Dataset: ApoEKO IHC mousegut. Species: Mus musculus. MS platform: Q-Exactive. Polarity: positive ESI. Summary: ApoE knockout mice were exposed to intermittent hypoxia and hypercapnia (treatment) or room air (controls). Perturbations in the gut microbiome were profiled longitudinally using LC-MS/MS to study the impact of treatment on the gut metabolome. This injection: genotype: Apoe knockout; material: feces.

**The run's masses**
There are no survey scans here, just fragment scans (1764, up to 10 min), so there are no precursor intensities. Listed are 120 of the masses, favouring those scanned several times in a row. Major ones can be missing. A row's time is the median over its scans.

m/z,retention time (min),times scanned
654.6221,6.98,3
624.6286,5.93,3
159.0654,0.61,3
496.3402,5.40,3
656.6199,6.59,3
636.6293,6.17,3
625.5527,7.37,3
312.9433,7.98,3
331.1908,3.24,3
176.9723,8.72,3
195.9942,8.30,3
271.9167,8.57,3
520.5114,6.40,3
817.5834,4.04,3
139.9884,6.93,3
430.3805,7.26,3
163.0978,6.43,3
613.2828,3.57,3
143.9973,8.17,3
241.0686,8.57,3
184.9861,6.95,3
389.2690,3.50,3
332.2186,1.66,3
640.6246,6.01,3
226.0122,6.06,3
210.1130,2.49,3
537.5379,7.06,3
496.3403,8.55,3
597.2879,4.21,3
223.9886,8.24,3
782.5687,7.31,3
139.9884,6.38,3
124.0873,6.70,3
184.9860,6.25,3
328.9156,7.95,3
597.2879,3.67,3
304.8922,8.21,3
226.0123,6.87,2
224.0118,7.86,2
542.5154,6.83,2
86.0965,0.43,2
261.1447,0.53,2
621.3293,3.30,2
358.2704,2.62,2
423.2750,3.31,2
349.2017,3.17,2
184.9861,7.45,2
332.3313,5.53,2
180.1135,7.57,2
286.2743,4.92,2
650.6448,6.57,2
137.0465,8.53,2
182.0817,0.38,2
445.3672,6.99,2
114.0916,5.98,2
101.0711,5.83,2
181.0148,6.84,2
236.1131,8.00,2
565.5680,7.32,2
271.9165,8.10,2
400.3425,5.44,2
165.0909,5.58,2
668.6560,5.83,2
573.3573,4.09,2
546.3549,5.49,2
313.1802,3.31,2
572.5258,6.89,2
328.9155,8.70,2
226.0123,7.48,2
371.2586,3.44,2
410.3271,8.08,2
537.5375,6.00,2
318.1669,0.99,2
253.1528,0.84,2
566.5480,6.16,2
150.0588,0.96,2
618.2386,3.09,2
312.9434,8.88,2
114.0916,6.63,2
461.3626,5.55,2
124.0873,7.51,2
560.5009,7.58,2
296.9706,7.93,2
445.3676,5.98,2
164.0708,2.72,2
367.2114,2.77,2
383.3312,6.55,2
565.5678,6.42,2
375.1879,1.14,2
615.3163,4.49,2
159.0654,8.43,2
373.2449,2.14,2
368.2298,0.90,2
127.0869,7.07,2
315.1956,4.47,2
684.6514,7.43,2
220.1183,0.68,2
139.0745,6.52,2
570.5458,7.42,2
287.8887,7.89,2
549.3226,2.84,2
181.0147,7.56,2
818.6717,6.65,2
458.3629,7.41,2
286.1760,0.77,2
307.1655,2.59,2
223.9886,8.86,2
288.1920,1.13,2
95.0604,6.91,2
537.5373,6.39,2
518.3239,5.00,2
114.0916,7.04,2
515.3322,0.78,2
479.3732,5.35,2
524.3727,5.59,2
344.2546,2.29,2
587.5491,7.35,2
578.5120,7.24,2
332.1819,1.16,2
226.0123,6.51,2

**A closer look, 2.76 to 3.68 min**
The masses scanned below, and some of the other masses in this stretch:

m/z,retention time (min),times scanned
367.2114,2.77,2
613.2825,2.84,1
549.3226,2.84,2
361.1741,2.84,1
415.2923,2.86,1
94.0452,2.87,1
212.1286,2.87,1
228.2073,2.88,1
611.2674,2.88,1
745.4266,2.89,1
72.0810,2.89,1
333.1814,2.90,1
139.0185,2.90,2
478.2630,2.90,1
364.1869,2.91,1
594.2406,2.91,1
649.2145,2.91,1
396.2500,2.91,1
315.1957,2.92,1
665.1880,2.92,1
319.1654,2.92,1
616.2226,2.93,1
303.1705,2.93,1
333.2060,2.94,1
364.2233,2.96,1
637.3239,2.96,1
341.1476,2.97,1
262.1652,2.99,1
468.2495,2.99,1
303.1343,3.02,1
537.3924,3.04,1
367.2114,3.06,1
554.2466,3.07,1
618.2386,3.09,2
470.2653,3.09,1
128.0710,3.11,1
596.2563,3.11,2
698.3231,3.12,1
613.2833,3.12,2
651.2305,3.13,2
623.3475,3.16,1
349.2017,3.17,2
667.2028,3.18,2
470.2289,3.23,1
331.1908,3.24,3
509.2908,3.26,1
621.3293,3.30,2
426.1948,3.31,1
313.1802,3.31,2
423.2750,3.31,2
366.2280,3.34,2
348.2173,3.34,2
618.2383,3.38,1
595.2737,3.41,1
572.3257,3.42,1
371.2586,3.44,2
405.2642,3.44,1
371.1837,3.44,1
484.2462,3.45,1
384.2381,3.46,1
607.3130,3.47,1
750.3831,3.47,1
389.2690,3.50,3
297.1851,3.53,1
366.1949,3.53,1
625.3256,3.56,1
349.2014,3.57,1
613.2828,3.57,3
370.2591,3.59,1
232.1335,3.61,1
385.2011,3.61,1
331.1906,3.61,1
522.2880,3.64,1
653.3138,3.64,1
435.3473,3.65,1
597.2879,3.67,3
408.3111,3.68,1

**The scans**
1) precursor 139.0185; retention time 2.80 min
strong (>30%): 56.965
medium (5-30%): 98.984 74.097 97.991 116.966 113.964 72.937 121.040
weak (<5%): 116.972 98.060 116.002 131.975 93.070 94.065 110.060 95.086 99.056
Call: Reads as inorganic or metal-containing ion. A better scan would help confirm this.

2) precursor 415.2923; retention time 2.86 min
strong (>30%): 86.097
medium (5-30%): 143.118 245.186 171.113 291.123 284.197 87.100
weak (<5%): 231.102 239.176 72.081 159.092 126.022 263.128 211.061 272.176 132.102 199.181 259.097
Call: Tentatively CC(C)CC(NC(=O)C(CC(C)C)NC(=O)C(NC(=O)C(C)N)C(C)C)C(=O)O or a related isomer (C20H38N4O5, [M+H]+).
Annotated peaks:
  284.197: C14H26N3O3+ (loss of C6H13NO2)
  245.186: C12H25N2O3+ (loss of C8H14N2O2)
  239.176: C13H23N2O2+ (loss of C7H16N2O3)
  171.113: C8H15N2O2+
  143.118: C7H15N2O+
  86.097: C5H12N+

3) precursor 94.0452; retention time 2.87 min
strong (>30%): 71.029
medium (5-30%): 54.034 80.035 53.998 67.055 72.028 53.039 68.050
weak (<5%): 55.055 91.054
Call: No annotation.

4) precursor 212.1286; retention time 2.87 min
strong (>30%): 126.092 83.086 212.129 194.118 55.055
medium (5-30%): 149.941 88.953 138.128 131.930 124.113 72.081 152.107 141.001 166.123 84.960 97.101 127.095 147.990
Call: C11H18NO3+; most likely C11H17NO3 as [M+H]+. No structure assigned.
Annotated peaks:
  212.129: C11H18NO3+ precursor
  194.118: C11H16NO2+ (loss of H2O)
  166.123: C10H16NO+ (loss of CH2O2)
  152.107: C9H14NO+ (loss of C2H4O2)
  138.128: C9H16N+ (loss of C2H2O3)
  126.092: C7H12NO+ (loss of C4H6O2)
  124.113: C8H14N+ (loss of C3H4O3)
  97.101: C7H13+ (loss of C4H5NO3)
  83.086: C6H11+ (loss of C5H7NO3)
  72.081: C4H10N+ (loss of C7H8O3)
  55.055: C4H7+ (loss of C7H11NO3)

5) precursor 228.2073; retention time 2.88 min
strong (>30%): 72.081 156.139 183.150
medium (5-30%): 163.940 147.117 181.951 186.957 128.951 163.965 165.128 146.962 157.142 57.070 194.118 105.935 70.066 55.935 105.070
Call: Tentative composition C12H26N3O+.
Annotated peaks:
  183.150: C10H19N2O+ (loss of C2H7N)
  156.139: C9H18NO+ (loss of C3H8N2)
  105.070: C8H9+
  72.081: C4H10N+ (loss of C8H16N2O)
  70.066: C4H8N+ (loss of C8H18N2O)
  57.070: C4H9+ (loss of C8H17N3O)

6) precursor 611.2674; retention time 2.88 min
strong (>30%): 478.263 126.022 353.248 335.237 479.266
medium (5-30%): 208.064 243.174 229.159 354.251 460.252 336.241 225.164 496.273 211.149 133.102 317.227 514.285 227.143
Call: C26H47N2O10S2+; most likely C26H43NO10S2 as [M+NH4]+. No structure assigned. Likely class: Steroids and steroid derivatives.
Chance of each structure for C26H43NO10S2 [M+NH4]+:
  Taurocholenate sulfate, CC(C=CC(=O)NCCS(=O)(=O)O)C1CCC2C3C(O)CC4CC(OS(=O)(=O)O)CCC4(C)C3CC(O)C12C, p=10%
  CC(CCC(=O)NCCS(=O)(=O)O)C1CCC2C3C(OS(=O)(=O)O)CC4CC(=O)CCC4(C)C3CC(O)C12C (in silico), p=7%
  CC(CCC(=O)NCCS(=O)(=O)O)C1CCC2C3C(O)CC4CC(=O)CCC4(C)C3CC(OS(=O)(=O)O)C12C (in silico), p=4%
  something else, p=79%
Annotated peaks:
  514.285: C26H44NO7S+ (loss of H3NO3S)
  243.174: C17H23O+
  229.159: C16H21O+
  227.143: C16H19O+
  225.164: C17H21+
  211.149: C16H19+
  208.064: C7H14NO4S+
  133.102: C10H13+
  126.022: C2H8NO3S+

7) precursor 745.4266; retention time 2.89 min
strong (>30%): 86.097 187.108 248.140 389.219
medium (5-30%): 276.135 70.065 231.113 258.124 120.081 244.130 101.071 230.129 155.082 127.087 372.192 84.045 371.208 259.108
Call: Tentative composition C36H57N8O9+. Likely class: Polypeptides.
Annotated peaks:
  372.192: C20H26N3O4+
  276.135: C14H18N3O3+
  259.108: C14H15N2O3+
  258.124: C14H16N3O2+
  248.140: C13H18N3O2+
  244.130: C10H18N3O4+
  231.113: C13H15N2O2+
  230.129: C13H16N3O+
  187.108: C8H15N2O3+
  155.082: C7H11N2O2+
  127.087: C6H11N2O+
  120.081: C8H10N+
  101.071: C4H9N2O+
  86.097: C5H12N+
  84.045: C4H6NO+
  70.065: C4H8N+

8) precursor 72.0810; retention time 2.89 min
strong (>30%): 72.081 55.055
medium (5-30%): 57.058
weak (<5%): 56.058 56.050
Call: Tentative composition C4H10N+.
Annotated peaks:
  72.081: C4H10N+ precursor
  55.055: C4H7+ (loss of NH3)

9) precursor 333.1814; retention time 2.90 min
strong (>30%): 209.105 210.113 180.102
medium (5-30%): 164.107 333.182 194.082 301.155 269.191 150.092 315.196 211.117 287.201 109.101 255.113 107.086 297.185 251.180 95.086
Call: Tentative composition C18H25N2O4+.
Annotated peaks:
  333.182: C18H25N2O4+ precursor
  301.155: C17H21N2O3+ (loss of CH4O)
  255.113: C15H15N2O2+
  210.113: C11H16NO3+ (loss of C7H9NO)
  209.105: C11H15NO3+•
  194.082: C10H12NO3+ (loss of C8H13NO)
  180.102: C10H14NO2+ (loss of C8H11NO2)
  164.107: C10H14NO+ (loss of C8H11NO3)
  150.092: C9H12NO+ (loss of C9H13NO3)
  109.101: C8H13+
  107.086: C8H11+
  95.086: C7H11+

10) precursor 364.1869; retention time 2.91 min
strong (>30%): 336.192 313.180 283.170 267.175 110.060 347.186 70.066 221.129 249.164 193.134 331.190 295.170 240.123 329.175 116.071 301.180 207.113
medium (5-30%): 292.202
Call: Tentative composition C18H26N3O5+. The call may need more than this one scan.
Chance of each structure for C18H25N3O5 [M+H]+:
  Libenzapril, NCCCCC(NC1CCc2ccccc2N(CC(=O)O)C1=O)C(=O)O, p=13%
  something else, p=87%
Annotated peaks:
  347.186: C18H25N3O4+•
  336.192: C17H26N3O4+ (loss of CO)
  329.175: C18H23N3O3+•
  301.180: C17H23N3O2+•
  292.202: C16H26N3O2+ (loss of C2O3)
  283.170: C17H21N3O+•
  240.123: C12H18NO4+ (loss of C6H8N2O)
  221.129: C12H17N2O2+ (loss of C6H9NO3)
  207.113: C11H15N2O2+ (loss of C7H11NO3)
  193.134: C11H17N2O+ (loss of C7H9NO4)
  116.071: C5H10NO2+
  110.060: C6H8NO+
  70.066: C4H8N+

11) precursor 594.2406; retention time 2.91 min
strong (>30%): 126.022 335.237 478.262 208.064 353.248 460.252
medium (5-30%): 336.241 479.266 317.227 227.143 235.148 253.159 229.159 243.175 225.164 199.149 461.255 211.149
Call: Elutes with scan 6, and the two masses fit one molecule, C26H43NO10S2, as [M+NH4]+ there and [M+H]+ here. The ion is then C26H44NO10S2+.
Annotated peaks:
  353.248: C24H33O2+
  335.237: C24H31O+
  317.227: C24H29+
  253.159: C18H21O+
  243.175: C17H23O+
  235.148: C18H19+
  229.159: C16H21O+
  227.143: C16H19O+
  225.164: C17H21+
  211.149: C16H19+
  208.064: C7H14NO4S+
  199.149: C15H19+
  126.022: C2H8NO3S+

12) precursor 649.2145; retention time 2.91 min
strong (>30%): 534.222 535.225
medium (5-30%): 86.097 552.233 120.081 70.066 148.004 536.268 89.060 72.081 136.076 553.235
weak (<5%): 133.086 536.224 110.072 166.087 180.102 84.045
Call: By mass alone: 136.076 C8H10NO+, 120.081 C8H10N+, 89.060 C4H9O2+, 86.097 C5H12N+, 72.081 C4H10N+, 70.066 C4H8N+.

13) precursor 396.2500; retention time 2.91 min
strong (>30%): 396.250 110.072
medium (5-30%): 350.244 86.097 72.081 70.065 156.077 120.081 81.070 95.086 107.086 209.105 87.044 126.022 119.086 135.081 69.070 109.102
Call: C20H34N3O5+; most likely C20H33N3O5 as [M+H]+. No structure assigned. A better scan would help confirm this.
Chance of each structure for C20H33N3O5 [M+H]+:
  O=C(O)CCCCCCCCCCCCC(=O)NC(Cc1cnc[nH]1)C(=O)O (in silico), p=11%
  something else, p=89%
Annotated peaks:
  396.250: C20H34N3O5+ precursor
  350.244: C19H32N3O3+ (loss of CH2O2)
  209.105: C11H15NO3+•
  156.077: C6H10N3O2+
  135.081: C9H11O+
  120.081: C8H10N+
  119.086: C9H11+
  110.072: C5H8N3+
  109.102: C8H13+
  107.086: C8H11+
  95.086: C7H11+
  87.044: C4H7O2+
  86.097: C5H12N+
  81.070: C6H9+
  72.081: C4H10N+
  70.065: C4H8N+
  69.070: C5H9+

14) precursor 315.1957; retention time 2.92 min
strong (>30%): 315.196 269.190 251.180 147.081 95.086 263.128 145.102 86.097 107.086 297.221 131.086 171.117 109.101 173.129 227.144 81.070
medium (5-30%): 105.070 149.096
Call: Losses from the precursor: CH2O2 to 269.190, CH2O2 + H2O to 251.180. By mass alone: 171.117 C13H15+, 149.096 C10H13O+, 145.102 C11H13+, 131.086 C10H11+, 109.101 C8H13+, 107.086 C8H11+, 105.070 C8H9+, 95.086 C7H11+, 86.097 C5H12N+, 81.070 C6H9+. Possible markers: 86.097 (leucine or isoleucine immonium).

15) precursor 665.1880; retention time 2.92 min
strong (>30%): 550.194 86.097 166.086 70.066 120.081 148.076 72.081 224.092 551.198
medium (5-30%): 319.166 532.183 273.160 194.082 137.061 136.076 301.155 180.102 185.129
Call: By mass alone: 137.061 C8H9O2+, 136.076 C8H10NO+, 120.081 C8H10N+, 86.097 C5H12N+, 72.081 C4H10N+, 70.066 C4H8N+. Possible markers: 136.076 (tyrosine immonium), 120.081 (phenylalanine immonium), 86.097 (leucine or isoleucine immonium).

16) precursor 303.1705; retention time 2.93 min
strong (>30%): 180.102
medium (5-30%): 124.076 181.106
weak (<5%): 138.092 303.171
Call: Tentative composition C17H23N2O3+. Possibly formed in the source.
Annotated peaks:
  303.171: C17H23N2O3+ precursor
  180.102: C10H14NO2+ (loss of C7H9NO)
  124.076: C7H10NO+ (loss of C10H13NO2)

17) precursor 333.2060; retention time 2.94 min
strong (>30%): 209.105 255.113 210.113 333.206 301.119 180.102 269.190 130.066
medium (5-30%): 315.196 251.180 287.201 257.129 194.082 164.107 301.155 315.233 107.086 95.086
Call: C20H29O4+; most likely C20H28O4 as [M+H]+. No structure assigned. Some main peaks are unassigned, so the spectrum may be mixed.

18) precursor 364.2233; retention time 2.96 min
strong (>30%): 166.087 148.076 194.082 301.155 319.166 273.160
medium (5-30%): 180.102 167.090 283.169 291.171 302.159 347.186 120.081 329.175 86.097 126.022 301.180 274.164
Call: Tentative composition C19H30N3O4+. A better scan would help confirm this.
Annotated peaks:
  319.166: C17H23N2O4+ (loss of C2H7N)
  301.155: C17H21N2O3+
  291.171: C16H23N2O3+ (loss of C3H7NO)
  273.160: C16H21N2O2+ (loss of C3H9NO2)
  194.082: C10H12NO3+ (loss of C9H18N2O)
  180.102: C10H14NO2+ (loss of C9H16N2O2)
  166.087: C9H12NO2+ (loss of C10H18N2O2)
  148.076: C9H10NO+
  120.081: C8H10N+
  86.097: C5H12N+

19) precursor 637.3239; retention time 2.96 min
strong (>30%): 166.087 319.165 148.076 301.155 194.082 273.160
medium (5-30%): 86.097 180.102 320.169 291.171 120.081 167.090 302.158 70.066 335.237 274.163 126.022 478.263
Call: Tentative composition C34H45N4O8+.
Annotated peaks:
  335.237: C24H31O+
  319.165: C17H23N2O4+
  301.155: C17H21N2O3+
  291.171: C16H23N2O3+
  273.160: C16H21N2O2+
  194.082: C10H12NO3+
  180.102: C10H14NO2+
  166.087: C9H12NO2+
  148.076: C9H10NO+
  120.081: C8H10N+
  86.097: C5H12N+
  70.066: C4H8N+

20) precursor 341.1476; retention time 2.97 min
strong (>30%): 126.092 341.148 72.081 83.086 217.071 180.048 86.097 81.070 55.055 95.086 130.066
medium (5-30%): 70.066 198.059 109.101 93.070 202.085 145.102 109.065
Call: Tentative composition C17H22N2NaO4+. This ion alone may not settle the call.
Annotated peaks:
  341.148: C17H22N2NaO4+ precursor
  217.071: C10H12NNaO3+•
  202.085: C10H13NNaO2+ (loss of C7H9NO2)
  145.102: C11H13+ (loss of C6H9N2NaO4)
  130.066: C9H8N+
  126.092: C7H12NO+
  109.101: C8H13+
  109.065: C7H9O+
  95.086: C7H11+
  93.070: C7H9+
  86.097: C5H12N+
  83.086: C6H11+
  81.070: C6H9+
  72.081: C4H10N+
  70.066: C4H8N+
  55.055: C4H7+

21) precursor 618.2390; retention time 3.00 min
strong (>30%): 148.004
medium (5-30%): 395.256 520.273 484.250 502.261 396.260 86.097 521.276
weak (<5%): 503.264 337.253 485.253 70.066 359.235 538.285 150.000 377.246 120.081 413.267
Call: Tentatively 3-Sulfocholyltaurine, CC(CCC(=O)NCCS(=O)(=O)O)C1CCC2C3C(O)CC4CC(OS(=O)(=O)O)CCC4(C)C3CC(O)C12C or a related isomer (C26H45NO10S2, [M+Na]+).
Chance of each structure for C26H45NO10S2 [M+Na]+:
  3-Sulfocholyltaurine, CC(CCC(=O)NCCS(=O)(=O)O)C1CCC2C3C(O)CC4CC(OS(=O)(=O)O)CCC4(C)C3CC(O)C12C, p=14%
  CC(CCC(=O)NCCS(=O)(=O)O)C1CCC2C3C(OS(=O)(=O)O)CC4CC(O)CCC4(C)C3CC(O)C12C, p=9%
  CC(CCC(=O)NCCS(=O)(=O)O)C1CCC2C3C(OS(=O)(=O)O)C(O)C4CC(O)CCC4(C)C3CCC12C, p=7%
  something else, p=70%
Annotated peaks:
  520.273: C26H43NNaO6S+ (loss of H2O4S)
  502.261: C25H42O8S+•
  484.250: C25H40O7S+•
  148.004: C2H7NNaO3S+
  86.097: C5H12N+

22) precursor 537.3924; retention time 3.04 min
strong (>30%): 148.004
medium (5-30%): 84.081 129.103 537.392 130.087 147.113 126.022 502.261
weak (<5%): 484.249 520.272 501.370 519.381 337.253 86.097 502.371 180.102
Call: The ion is C30H53N2O6+.

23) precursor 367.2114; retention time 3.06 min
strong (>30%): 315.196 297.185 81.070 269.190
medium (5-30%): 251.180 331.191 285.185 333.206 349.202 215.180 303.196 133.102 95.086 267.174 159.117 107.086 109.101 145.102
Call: The ion is C20H31O6+.
Annotated peaks:
  349.202: C20H29O5+ (loss of H2O)
  331.191: C20H27O4+ (loss of 2 H2O)
  303.196: C19H27O3+ (loss of CH2O2 + H2O)
  285.185: C19H25O2+
  269.190: C19H25O+
  267.174: C19H23O+
  251.180: C19H23+
  215.180: C16H23+ (loss of C4H8O6)
  159.117: C12H15+
  145.102: C11H13+
  133.102: C10H13+
  109.101: C8H13+
  107.086: C8H11+
  95.086: C7H11+
  81.070: C6H9+

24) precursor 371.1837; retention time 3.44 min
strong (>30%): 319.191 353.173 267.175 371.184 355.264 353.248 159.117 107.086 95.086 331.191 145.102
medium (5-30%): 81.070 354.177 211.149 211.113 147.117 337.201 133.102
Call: C20H28NaO5+; most likely C20H28O5 as [M+Na]+. No structure assigned.
Annotated peaks:
  371.184: C20H28NaO5+ precursor
  353.173: C20H26NaO4+ (loss of H2O)
  331.191: C20H27O4+ (loss of HNaO)
  319.191: C19H27O4+ (loss of CHNaO)
  267.175: C19H23O+
  211.149: C16H19+ (loss of C4H9NaO5)
  211.113: C15H15O+
  159.117: C12H15+
  147.117: C11H15+
  145.102: C11H13+
  133.102: C10H13+
  107.086: C8H11+
  95.086: C7H11+
  81.070: C6H9+

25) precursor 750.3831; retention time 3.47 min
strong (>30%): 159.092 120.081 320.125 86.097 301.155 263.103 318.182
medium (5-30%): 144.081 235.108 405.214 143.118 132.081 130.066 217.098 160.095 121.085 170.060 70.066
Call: C38H52N7O9+; most likely C38H51N7O9 as [M+H]+. No structure assigned.
Annotated peaks:
  320.125: C15H18N3O5+
  318.182: C17H24N3O3+
  301.155: C17H21N2O3+
  263.103: C13H15N2O4+
  235.108: C12H15N2O3+
  217.098: C12H13N2O2+
  170.060: C11H8NO+
  159.092: C10H11N2+
  144.081: C10H10N+
  143.118: C7H15N2O+
  132.081: C9H10N+
  130.066: C9H8N+
  120.081: C8H10N+
  86.097: C5H12N+
  70.066: C4H8N+

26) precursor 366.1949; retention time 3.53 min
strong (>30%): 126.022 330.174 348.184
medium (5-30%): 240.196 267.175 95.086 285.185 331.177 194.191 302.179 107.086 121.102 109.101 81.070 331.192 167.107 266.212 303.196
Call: C16H32NO6S+; most likely C16H31NO6S as [M+H]+. No structure assigned.
Chance of each structure for C16H31NO6S [M+H]+:
  O=C(O)CCCCCCCCCCCCC(=O)NCCS(=O)(=O)O (in silico), p=18%
  something else, p=82%
Annotated peaks:
  348.184: C16H30NO5S+ (loss of H2O)
  330.174: C16H28NO4S+ (loss of 2 H2O)
  302.179: C15H28NO3S+ (loss of CH2O2 + H2O)
  266.212: C16H28NO2+
  240.196: C14H26NO2+ (loss of C2H6O4S)
  194.191: C13H24N+ (loss of C3H8O6S)
  167.107: C10H15O2+
  126.022: C2H8NO3S+
  121.102: C9H13+
  109.101: C8H13+
  107.086: C8H11+
  95.086: C7H11+
  81.070: C6H9+

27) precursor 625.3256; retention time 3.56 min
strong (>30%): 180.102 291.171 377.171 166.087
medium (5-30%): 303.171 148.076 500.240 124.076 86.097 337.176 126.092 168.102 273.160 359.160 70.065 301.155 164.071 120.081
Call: C33H45N4O8+; most likely C33H44N4O8 as [M+H]+. No structure assigned.
Annotated peaks:
  500.240: C26H34N3O7+ (loss of C7H11NO)
  377.171: C19H25N2O6+
  359.160: C19H23N2O5+
  337.176: C17H25N2O5+
  303.171: C17H23N2O3+
  301.155: C17H21N2O3+
  291.171: C16H23N2O3+
  273.160: C16H21N2O2+
  180.102: C10H14NO2+
  168.102: C9H14NO2+
  166.087: C9H12NO2+
  164.071: C9H10NO2+
  148.076: C9H10NO+
  126.092: C7H12NO+
  124.076: C7H10NO+
  120.081: C8H10N+
  86.097: C5H12N+
  70.065: C4H8N+

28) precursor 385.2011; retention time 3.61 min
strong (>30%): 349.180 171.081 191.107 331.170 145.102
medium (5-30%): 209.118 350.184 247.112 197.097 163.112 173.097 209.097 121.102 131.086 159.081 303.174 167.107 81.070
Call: Tentative composition C23H29O5+.
Annotated peaks:
  349.180: C23H25O3+ (loss of 2 H2O)
  331.170: C23H23O2+ (loss of 3 H2O)
  303.174: C22H23O+
  209.118: C12H17O3+ (loss of C11H12O2)
  209.097: C15H13O+ (loss of C8H16O4)
  197.097: C14H13O+ (loss of C9H16O4)
  191.107: C12H15O2+ (loss of C11H14O3)
  173.097: C12H13O+
  171.081: C12H11O+
  167.107: C10H15O2+
  163.112: C11H15O+
  159.081: C11H11O+
  145.102: C11H13+
  131.086: C10H11+
  121.102: C9H13+
  81.070: C6H9+

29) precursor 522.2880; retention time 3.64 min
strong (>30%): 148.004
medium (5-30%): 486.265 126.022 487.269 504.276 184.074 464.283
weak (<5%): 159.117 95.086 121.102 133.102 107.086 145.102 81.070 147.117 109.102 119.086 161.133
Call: Tentatively Taurochenodeoxycholic acid, CC(CCC(=O)NCCS(=O)(=O)O)C1CCC2C3C(O)CC4CC(O)CCC4(C)C3CCC12C or a related isomer (C26H45NO6S, [M+Na]+).
Annotated peaks:
  504.276: C26H43NNaO5S+ (loss of H2O)
  159.117: C12H15+
  148.004: C2H7NNaO3S+
  147.117: C11H15+
  145.102: C11H13+
  133.102: C10H13+
  126.022: C2H8NO3S+
  121.102: C9H13+
  109.102: C8H13+
  107.086: C8H11+
  95.086: C7H11+
  81.070: C6H9+

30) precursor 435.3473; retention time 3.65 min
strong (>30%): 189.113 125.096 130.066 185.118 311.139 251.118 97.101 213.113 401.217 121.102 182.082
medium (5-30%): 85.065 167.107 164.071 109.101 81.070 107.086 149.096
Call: The ion is C27H47O4+.
Annotated peaks:
  213.113: C11H17O4+
  189.113: C9H17O4+
  185.118: C10H17O3+
  167.107: C10H15O2+
  149.096: C10H13O+
  125.096: C8H13O+
  121.102: C9H13+
  109.101: C8H13+
  107.086: C8H11+
  97.101: C7H13+
  85.065: C5H9O+
  81.070: C6H9+

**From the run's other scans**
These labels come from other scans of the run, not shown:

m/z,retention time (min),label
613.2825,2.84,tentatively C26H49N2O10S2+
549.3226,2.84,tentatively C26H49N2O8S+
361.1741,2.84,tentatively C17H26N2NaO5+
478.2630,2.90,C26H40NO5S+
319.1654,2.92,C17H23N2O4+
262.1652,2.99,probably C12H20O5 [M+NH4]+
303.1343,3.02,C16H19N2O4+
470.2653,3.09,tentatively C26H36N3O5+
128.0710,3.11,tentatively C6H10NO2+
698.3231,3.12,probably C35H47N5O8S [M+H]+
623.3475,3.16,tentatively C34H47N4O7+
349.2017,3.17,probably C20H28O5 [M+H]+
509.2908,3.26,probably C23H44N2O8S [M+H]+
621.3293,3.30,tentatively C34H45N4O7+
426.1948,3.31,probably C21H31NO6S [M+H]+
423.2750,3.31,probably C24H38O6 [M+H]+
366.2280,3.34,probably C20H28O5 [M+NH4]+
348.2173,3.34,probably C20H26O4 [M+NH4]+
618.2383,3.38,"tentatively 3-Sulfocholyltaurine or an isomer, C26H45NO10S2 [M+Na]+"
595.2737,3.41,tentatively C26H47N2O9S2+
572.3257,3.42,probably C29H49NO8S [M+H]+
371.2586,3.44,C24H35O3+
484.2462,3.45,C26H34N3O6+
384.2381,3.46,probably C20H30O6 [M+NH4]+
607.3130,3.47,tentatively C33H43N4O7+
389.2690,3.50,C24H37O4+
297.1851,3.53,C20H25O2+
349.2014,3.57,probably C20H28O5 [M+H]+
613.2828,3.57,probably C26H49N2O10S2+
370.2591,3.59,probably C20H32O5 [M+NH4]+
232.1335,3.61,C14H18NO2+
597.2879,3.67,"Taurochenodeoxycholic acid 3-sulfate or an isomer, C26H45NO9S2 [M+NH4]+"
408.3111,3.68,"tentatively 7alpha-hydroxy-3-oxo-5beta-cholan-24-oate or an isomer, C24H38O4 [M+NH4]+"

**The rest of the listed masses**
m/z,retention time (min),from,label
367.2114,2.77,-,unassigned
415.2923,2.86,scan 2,"tentatively CC(C)CC(NC(=O)C(CC(C)C)NC(=O)C(NC(=O)C(C)N)C(C)C)C(=O)O or an isomer, C20H38N4O5 [M+H]+"
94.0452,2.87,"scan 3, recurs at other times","unassigned (perhaps background, or a peak's tail)"
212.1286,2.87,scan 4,probably C11H17NO3 [M+H]+
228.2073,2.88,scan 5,tentatively C12H26N3O+
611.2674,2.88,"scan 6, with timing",probably [M+NH4]+ of the molecule that gives 594.2406 (C26H43NO10S2)
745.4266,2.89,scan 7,tentatively C36H57N8O9+
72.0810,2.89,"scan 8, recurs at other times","tentatively C4H10N+ (perhaps background, or a peak's tail)"
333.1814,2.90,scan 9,tentatively C18H25N2O4+
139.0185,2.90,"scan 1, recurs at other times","probably an inorganic or metal-containing ion (perhaps background, or a peak's tail)"
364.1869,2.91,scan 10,tentatively C18H26N3O5+
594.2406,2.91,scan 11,probably C26H43NO10S2 [M+H]+
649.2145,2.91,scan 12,unassigned
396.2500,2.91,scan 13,probably C20H33N3O5 [M+H]+
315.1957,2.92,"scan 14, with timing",probably [M+H-H2O]+ of the molecule that gives 333.2060 (C20H28O4)
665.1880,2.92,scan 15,unassigned
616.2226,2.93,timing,probably [M+Na]+ of the molecule that gives 594.2406 (C26H43NO10S2)
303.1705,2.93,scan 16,tentatively C17H23N2O3+
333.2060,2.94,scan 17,probably C20H28O4 [M+H]+ (the spectrum may be mixed)
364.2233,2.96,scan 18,tentatively C19H30N3O4+
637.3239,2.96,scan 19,tentatively C34H45N4O8+
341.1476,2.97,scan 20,tentatively C17H22N2NaO4+
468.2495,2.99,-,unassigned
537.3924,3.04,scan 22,probably C30H53N2O6+
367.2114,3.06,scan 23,C20H31O6+
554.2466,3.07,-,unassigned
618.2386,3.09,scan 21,"tentatively 3-Sulfocholyltaurine or an isomer, C26H45NO10S2 [M+Na]+"
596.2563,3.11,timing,probably [M+H]+ of the molecule that gives 618.2386 (tentatively 3-Sulfocholyltaurine or an isomer)
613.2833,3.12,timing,probably [M+NH4]+ of the molecule that gives 618.2386 (tentatively 3-Sulfocholyltaurine or an isomer)
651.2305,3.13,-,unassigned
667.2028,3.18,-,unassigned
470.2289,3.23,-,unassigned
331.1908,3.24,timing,probably [M+H-H2O]+ of the molecule that gives 349.2017 (C20H28O5)
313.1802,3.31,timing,probably [M+H-2H2O]+ of the molecule that gives 366.2280 (C20H28O5)
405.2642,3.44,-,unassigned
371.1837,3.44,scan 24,probably C20H28O5 [M+Na]+
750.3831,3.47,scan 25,probably C38H51N7O9 [M+H]+
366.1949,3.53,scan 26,probably C16H31NO6S [M+H]+
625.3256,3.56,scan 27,probably C33H44N4O8 [M+H]+
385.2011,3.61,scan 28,tentatively C23H29O5+
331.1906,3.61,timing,probably [M+H-H2O]+ of the molecule that gives 349.2014 (C20H28O5)
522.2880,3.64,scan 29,"tentatively Taurochenodeoxycholic acid or an isomer, C26H45NO6S [M+Na]+"
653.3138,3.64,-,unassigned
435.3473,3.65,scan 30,C27H47O4+

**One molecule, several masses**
- At 2.91 min, 3 masses probably come from one molecule, C26H43NO10S2: 594.2406 [M+H]+, 616.2226 [M+Na]+ and 611.2674 [M+NH4]+.
- At 2.94 min, 2 masses probably come from one molecule, C20H28O4: 333.2060 [M+H]+ and 315.1957 [M+H-H2O]+.
- At 3.09 min, 3 masses probably come from one molecule, tentatively 3-Sulfocholyltaurine or an isomer (C26H45NO10S2): 618.2386 [M+Na]+, 596.2563 [M+H]+ and 613.2833 [M+NH4]+.
- At 3.17 min, 2 masses probably come from one molecule, C20H28O5: 349.2017 [M+H]+ and 331.1908 [M+H-H2O]+.
- At 3.34 min, 2 masses probably come from one molecule, C20H28O5: 366.2280 [M+NH4]+ and 313.1802 [M+H-2H2O]+.
- At 3.57 min, 2 masses probably come from one molecule, C20H28O5: 349.2014 [M+H]+ and 331.1906 [M+H-H2O]+.